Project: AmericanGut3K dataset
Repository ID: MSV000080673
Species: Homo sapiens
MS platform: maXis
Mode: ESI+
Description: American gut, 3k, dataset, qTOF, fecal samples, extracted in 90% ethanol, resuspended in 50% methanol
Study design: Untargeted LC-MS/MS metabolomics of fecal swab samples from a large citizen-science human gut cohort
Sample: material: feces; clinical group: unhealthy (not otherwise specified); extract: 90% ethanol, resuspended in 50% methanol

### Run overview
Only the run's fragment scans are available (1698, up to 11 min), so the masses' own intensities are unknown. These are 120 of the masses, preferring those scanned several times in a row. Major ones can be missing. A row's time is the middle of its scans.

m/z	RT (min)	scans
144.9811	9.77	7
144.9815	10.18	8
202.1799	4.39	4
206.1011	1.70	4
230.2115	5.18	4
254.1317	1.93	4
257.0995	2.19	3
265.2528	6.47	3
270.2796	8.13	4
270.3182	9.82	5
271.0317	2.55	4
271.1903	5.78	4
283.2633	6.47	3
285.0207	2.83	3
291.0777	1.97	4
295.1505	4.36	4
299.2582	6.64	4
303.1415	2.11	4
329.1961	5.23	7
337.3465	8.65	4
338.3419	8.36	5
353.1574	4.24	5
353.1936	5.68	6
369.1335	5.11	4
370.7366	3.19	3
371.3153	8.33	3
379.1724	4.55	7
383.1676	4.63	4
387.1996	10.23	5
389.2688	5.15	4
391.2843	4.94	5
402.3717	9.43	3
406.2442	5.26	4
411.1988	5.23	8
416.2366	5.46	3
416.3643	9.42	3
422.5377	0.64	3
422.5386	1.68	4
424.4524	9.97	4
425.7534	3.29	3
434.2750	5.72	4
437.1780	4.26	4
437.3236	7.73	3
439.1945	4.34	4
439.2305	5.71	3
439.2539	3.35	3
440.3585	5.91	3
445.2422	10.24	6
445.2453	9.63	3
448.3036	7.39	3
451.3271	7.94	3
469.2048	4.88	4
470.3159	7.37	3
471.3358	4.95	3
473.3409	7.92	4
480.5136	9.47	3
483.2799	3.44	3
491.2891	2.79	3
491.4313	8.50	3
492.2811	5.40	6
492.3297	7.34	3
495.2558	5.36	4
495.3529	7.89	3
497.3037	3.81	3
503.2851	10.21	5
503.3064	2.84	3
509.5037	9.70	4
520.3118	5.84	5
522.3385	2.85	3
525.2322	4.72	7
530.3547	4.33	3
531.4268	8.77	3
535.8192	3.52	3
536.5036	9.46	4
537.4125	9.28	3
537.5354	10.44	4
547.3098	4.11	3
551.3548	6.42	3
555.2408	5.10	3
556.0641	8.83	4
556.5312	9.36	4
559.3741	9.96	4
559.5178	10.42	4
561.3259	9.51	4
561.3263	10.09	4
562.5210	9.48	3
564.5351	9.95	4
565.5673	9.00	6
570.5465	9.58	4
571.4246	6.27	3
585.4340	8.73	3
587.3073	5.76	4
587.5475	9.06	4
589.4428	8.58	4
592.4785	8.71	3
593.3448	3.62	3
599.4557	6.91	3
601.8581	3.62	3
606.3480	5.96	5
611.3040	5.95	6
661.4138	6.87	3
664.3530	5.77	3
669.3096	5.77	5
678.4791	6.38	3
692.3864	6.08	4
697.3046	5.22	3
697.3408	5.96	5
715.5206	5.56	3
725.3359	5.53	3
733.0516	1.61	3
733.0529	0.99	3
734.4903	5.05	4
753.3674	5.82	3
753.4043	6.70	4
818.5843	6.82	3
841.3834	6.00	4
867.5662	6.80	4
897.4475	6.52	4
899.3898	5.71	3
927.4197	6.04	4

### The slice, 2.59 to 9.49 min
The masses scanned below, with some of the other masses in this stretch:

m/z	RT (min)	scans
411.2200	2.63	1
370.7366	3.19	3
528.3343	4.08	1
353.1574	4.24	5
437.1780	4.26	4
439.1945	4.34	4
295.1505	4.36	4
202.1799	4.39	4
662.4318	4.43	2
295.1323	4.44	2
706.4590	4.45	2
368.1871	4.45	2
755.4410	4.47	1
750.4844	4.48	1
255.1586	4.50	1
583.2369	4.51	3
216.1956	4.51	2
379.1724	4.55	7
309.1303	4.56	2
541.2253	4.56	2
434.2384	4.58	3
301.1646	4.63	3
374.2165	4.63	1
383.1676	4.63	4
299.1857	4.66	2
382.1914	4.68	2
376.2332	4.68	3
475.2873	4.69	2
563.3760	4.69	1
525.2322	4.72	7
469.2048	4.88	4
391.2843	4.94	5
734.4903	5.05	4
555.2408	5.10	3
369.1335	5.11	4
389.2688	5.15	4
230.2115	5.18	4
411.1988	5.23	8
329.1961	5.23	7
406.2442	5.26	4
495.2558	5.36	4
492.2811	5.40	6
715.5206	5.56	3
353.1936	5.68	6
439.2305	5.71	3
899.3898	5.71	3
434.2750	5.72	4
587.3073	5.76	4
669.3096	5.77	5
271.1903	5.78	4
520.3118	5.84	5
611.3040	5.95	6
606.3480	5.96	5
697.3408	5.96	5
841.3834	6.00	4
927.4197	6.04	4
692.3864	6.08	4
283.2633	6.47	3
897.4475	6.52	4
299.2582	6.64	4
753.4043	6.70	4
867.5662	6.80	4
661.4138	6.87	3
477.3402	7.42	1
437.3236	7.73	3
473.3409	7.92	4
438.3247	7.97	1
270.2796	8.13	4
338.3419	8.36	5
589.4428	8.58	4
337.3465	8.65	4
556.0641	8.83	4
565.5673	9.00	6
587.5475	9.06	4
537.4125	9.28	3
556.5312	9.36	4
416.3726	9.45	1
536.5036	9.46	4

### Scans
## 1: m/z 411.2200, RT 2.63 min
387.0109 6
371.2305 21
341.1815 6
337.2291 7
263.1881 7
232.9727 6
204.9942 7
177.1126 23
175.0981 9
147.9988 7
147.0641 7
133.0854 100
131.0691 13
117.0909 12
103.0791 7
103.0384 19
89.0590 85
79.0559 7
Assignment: Tentative composition C18H35O10+. A better scan would help confirm this. Confidence 0.72.
Fragment ions: 341.1815 = C14H29O9+ (C4H6O lost) | 147.0641 = C6H11O4+ | 131.0691 = C6H11O3+ | 117.0909 = C6H13O2+ | 103.0384 = C4H7O3+ | 89.0590 = C4H9O2+

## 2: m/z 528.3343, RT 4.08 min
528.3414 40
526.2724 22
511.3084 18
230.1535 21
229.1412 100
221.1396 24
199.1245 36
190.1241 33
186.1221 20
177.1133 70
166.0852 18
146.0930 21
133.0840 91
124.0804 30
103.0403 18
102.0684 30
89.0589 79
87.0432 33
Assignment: Tentative composition C24H50NO11+. A better scan would help confirm this. Confidence 0.67.
Fragment ions: 528.3414 = precursor | 511.3084 = C24H47O11+ (NH3 lost) | 230.1535 = C15H20NO+ | 229.1412 = C12H21O4+ | 221.1396 = C13H19NO2+• | 166.0852 = C9H12NO2+ | 103.0403 = C7H5N+• | 89.0589 = C4H9O2+ | 87.0432 = C4H7O2+

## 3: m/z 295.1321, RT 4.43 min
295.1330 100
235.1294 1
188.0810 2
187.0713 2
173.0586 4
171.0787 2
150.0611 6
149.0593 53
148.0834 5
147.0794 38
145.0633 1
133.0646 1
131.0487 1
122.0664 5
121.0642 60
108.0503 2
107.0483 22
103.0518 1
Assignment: Likely formula C19H18O3 ([M+H]+, ion C19H19O3+). Confidence 0.72.
Fragment ions: 295.1330 = precursor | 173.0586 = C11H9O2+ | 149.0593 = C9H9O2+ | 147.0794 = C10H11O+ | 121.0642 = C8H9O+ | 107.0483 = C7H7O+

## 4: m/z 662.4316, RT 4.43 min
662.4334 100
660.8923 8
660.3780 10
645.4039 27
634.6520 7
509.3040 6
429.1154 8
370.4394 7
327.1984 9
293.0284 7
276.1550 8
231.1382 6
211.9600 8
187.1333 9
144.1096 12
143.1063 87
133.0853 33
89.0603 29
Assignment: Tentative composition C30H64NO14+. Confidence 0.64.
Fragment ions: 662.4334 = precursor | 645.4039 = C30H61O14+ (NH3 lost) | 327.1984 = C14H31O8+ | 231.1382 = C15H19O2+ | 187.1333 = C10H19O3+ | 143.1063 = C8H15O2+ | 89.0603 = C4H9O2+

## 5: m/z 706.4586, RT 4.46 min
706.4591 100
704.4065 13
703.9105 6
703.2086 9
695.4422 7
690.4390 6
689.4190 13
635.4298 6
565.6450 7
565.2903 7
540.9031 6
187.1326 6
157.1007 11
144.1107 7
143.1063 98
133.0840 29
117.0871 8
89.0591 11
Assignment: Tentative composition C32H68NO15+. A better scan would help confirm this. Confidence 0.82.
Fragment ions: 706.4591 = precursor | 187.1326 = C10H19O3+ | 157.1007 = C12H13+ | 143.1063 = C8H15O2+ | 89.0591 = C4H9O2+

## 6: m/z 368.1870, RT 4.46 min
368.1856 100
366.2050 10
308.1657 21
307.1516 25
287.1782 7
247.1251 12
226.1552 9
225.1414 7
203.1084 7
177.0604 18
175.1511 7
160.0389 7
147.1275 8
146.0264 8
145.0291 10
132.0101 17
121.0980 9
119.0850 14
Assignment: Tentative composition C19H30NO4S+. A better scan would help confirm this.

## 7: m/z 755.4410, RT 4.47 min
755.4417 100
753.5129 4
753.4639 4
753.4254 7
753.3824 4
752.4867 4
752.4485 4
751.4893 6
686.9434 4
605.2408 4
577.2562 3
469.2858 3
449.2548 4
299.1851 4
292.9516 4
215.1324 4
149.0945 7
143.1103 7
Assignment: Tentative composition C34H68NaO16+. Another ion of the same compound would help confirm this.

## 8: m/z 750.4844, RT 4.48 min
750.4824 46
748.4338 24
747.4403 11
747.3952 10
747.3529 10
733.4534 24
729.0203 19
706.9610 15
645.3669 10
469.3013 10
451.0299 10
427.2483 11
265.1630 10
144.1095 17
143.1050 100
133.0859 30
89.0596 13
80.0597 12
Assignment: Tentative composition C34H72NO16+. A better scan would help confirm this. Some main peaks are unassigned, so the spectrum may be mixed.

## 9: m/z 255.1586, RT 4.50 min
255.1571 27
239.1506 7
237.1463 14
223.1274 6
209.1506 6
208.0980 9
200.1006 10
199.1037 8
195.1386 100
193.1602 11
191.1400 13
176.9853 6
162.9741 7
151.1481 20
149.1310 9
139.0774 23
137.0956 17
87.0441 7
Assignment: Likely formula C14H22O4 ([M+H]+, ion C14H23O4+).

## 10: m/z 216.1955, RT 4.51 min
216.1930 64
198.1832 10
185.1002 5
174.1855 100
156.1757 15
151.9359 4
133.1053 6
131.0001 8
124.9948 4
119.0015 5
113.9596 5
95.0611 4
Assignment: Neutral losses: H2O to 198.1832, C2H2O to 174.1855. Candidate ion formulas, none certain: C12H26NO2+, score 0.78. Assuming C12H26NO2+: peaks explained: 198.1832 C12H24NO+, 174.1855 C10H24NO+. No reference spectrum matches.

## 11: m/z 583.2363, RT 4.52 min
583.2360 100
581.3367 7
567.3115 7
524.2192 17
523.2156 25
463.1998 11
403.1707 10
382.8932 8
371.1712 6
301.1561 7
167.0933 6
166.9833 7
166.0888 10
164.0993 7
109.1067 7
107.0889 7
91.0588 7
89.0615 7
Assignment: Tentative composition C28H39O13+. A better scan would help confirm this.

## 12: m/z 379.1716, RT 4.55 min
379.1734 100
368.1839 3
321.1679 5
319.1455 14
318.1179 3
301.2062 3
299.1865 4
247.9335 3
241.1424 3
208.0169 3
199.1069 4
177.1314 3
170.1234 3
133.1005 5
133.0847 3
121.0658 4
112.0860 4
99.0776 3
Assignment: Composition C18H28NaO7+; not identified further. A better scan would help confirm this.

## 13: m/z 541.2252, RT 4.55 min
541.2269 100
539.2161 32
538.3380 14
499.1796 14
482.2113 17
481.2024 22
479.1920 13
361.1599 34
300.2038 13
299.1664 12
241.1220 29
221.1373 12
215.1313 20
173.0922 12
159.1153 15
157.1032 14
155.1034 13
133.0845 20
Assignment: Neutral losses: C2H4O2 to 481.2024, C6H12O6 to 361.1599. No formula scored well. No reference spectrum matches.

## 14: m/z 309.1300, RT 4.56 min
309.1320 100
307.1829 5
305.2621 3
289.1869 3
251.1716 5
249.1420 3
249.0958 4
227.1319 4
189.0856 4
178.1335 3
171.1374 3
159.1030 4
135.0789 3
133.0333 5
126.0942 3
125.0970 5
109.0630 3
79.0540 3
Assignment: Tentative composition C14H22NaO6+. A better scan would help confirm this.

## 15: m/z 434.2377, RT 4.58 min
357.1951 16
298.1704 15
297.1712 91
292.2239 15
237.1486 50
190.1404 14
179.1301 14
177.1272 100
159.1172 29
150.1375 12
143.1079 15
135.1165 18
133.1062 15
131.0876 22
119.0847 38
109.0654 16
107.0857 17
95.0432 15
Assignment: Tentative composition C20H36NO9+. Confidence 0.69.
Fragment ions: 297.1712 = C19H23NO2+• | 237.1486 = C14H21O3+ | 177.1272 = C12H17O+ | 159.1172 = C12H15+ | 135.1165 = C10H15+ | 119.0847 = C9H11+ | 109.0654 = C7H9O+ | 107.0857 = C8H11+

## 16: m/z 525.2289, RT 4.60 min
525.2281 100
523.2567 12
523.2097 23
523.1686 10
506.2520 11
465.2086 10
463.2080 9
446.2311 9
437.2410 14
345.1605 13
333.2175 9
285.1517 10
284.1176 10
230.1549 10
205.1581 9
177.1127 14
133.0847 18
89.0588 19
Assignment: Tentative composition C24H38NaO11+. A better scan would help confirm this.

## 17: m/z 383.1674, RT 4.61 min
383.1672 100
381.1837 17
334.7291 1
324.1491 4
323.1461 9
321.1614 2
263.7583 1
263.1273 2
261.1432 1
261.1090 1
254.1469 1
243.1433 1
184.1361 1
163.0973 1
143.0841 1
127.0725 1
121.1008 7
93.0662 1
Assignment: Tentative composition C17H28NaO8+. A better scan would help confirm this.

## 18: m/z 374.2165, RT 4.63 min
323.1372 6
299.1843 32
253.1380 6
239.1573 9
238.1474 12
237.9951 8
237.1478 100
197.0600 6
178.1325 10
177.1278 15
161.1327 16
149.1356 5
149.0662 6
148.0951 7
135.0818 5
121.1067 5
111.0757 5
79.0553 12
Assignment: Composition C18H32NO7+; not identified further. A better scan would help confirm this. Confidence 0.92.
Fragment ions: 299.1843 = C16H27O5+ (C2H5NO2 lost) | 237.1478 = C14H21O3+ | 197.0600 = C13H9O2+ | 177.1278 = C12H17O+ | 161.1327 = C12H17+

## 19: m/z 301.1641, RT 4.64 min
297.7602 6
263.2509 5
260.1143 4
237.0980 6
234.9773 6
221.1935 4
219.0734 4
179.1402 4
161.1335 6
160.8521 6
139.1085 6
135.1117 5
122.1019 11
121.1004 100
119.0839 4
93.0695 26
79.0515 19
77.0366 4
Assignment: Likely formula C15H24O6 ([M+H]+, ion C15H25O6+). A better scan would help confirm this. Confidence 0.72.
Fragment ions: 121.1004 = C9H13+ | 93.0695 = C7H9+

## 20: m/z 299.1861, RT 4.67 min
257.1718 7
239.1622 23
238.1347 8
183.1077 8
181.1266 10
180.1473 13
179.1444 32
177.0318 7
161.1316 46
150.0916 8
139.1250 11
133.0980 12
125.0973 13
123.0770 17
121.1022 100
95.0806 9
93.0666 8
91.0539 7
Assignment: Composition C16H27O5+; not identified further. A better scan would help confirm this.

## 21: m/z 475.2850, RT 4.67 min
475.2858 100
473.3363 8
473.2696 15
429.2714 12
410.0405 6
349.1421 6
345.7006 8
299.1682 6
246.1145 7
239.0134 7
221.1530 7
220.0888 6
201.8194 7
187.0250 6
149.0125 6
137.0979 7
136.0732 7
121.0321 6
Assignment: Tentative composition C28H43O4S+. A better scan would help confirm this.

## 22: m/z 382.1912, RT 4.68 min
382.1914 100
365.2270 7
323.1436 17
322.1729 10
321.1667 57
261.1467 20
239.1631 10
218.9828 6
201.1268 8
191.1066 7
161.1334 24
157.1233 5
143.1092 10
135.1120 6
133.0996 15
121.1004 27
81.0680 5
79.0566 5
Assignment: By mass alone: 135.1120 C5H15N2O2+, 121.1004 C9H13+. No formula scored well. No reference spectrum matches.

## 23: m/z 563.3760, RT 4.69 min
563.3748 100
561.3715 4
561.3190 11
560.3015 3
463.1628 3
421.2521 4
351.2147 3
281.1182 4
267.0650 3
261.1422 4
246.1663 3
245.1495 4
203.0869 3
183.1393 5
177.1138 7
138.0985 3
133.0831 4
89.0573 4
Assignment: Composition C27H56NaO10+; not identified further. Another ion of the same compound would help confirm this.

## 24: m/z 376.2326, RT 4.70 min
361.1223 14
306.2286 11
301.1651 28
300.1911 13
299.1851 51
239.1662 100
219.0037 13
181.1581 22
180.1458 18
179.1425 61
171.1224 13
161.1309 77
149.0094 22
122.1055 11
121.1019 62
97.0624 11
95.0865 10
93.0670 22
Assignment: Composition C18H34NO7+; not identified further. A better scan would help confirm this. Confidence 0.95.
Fragment ions: 301.1651 = C15H25O6+ (C3H9NO lost) | 299.1851 = C16H27O5+ (C2H7NO2 lost) | 239.1662 = C17H21N+• | 181.1581 = C12H21O+ | 179.1425 = C12H19O+ | 161.1309 = C12H17+

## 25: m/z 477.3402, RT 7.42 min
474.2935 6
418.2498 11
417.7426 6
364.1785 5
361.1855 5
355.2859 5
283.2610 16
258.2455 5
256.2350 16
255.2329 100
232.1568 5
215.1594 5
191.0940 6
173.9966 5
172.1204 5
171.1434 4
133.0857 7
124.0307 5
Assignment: Tentative composition C29H49O3S+. Another ion of the same compound would help confirm this.

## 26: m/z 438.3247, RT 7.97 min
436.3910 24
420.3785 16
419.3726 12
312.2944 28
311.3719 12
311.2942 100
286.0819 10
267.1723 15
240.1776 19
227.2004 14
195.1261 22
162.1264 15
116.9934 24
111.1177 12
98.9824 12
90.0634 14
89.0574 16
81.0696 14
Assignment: By mass alone: 162.1264 C11H16N+, 81.0696 C6H9+. No formula scored well. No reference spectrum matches.

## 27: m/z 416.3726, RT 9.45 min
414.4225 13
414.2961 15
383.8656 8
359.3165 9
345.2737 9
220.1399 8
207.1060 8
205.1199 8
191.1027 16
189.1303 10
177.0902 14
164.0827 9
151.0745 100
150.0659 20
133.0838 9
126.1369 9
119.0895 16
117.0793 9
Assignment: Candidate ion formulas, none certain: C24H50NO4+, score 0.17. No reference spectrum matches.

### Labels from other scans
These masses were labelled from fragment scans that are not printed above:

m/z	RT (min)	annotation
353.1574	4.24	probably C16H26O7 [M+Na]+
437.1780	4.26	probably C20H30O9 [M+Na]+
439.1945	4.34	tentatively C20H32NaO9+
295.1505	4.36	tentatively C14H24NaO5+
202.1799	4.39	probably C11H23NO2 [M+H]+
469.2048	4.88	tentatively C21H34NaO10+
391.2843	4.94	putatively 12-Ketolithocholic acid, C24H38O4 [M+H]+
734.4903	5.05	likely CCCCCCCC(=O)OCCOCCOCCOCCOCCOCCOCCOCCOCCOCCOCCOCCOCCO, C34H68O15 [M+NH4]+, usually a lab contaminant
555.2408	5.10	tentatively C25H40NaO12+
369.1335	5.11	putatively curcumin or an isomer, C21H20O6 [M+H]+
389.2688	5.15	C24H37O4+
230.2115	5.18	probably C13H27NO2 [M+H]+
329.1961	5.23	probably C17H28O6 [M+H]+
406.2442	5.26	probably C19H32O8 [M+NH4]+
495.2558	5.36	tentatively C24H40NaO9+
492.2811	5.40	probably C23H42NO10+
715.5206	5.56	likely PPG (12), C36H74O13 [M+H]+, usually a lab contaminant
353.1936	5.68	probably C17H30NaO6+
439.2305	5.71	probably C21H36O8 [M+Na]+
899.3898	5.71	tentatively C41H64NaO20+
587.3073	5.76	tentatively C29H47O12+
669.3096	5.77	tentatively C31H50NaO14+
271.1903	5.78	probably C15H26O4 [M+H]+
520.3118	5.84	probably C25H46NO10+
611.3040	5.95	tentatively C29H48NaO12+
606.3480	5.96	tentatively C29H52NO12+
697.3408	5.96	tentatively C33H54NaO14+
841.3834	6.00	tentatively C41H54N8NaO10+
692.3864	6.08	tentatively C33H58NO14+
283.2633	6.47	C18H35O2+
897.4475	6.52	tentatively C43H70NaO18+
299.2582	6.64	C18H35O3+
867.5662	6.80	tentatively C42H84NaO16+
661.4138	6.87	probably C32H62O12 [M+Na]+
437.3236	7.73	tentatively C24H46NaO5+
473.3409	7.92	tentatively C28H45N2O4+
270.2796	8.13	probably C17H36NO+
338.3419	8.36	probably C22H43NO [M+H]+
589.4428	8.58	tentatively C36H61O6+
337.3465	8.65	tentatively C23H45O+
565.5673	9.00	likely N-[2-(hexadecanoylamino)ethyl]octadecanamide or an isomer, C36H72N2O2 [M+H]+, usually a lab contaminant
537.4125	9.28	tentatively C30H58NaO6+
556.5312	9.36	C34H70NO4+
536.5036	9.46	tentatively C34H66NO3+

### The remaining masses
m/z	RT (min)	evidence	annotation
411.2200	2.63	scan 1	tentatively C18H35O10+
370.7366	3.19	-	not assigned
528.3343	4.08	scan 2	tentatively C24H50NO11+, in a PEG-type series, so probably a contaminant
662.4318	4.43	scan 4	tentatively C30H64NO14+
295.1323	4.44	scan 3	probably C19H18O3 [M+H]+
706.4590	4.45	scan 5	tentatively C32H68NO15+
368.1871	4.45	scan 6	tentatively C19H30NO4S+
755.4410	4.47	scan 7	tentatively C34H68NaO16+
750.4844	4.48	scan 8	tentatively C34H72NO16+ (the spectrum may be mixed)
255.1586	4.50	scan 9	probably C14H22O4 [M+H]+
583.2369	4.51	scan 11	tentatively C28H39O13+
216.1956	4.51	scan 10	not assigned
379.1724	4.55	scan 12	probably C18H28NaO7+
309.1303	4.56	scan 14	tentatively C14H22NaO6+
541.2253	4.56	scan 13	not assigned
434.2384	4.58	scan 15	tentatively C20H36NO9+
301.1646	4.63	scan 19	probably C15H24O6 [M+H]+
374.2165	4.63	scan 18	probably C18H32NO7+
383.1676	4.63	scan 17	tentatively C17H28NaO8+
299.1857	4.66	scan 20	probably C16H27O5+
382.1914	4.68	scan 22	not assigned
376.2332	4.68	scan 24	probably C18H34NO7+
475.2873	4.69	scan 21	tentatively C28H43O4S+
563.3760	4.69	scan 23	probably C27H56NaO10+
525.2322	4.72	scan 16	tentatively C24H38NaO11+
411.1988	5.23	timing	probably [M+Na]+ of the molecule that gives 406.2442 (C19H32O8)
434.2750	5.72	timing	probably [M+NH4]+ of the molecule that gives 439.2305 (C21H36O8)
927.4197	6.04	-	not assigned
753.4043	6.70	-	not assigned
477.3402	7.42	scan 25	tentatively C29H49O3S+
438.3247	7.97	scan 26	not assigned
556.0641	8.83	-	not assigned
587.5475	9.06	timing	probably [M+Na]+ of the molecule that gives 565.5673 (likely N-[2-(hexadecanoylamino)ethyl]octadecanamide or an isomer), usually a lab contaminant
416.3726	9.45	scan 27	not assigned

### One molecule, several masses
- At 5.26 min, 2 masses probably come from one molecule, C19H32O8: 406.2442 [M+NH4]+ and 411.1988 [M+Na]+.
- At 5.71 min, 2 masses probably come from one molecule, C21H36O8: 439.2305 [M+Na]+ and 434.2750 [M+NH4]+.
- At 9.00 min, 2 masses probably come from one molecule, likely N-[2-(hexadecanoylamino)ethyl]octadecanamide or an isomer (C36H72N2O2), usually a lab contaminant: 565.5673 [M+H]+ and 587.5475 [M+Na]+.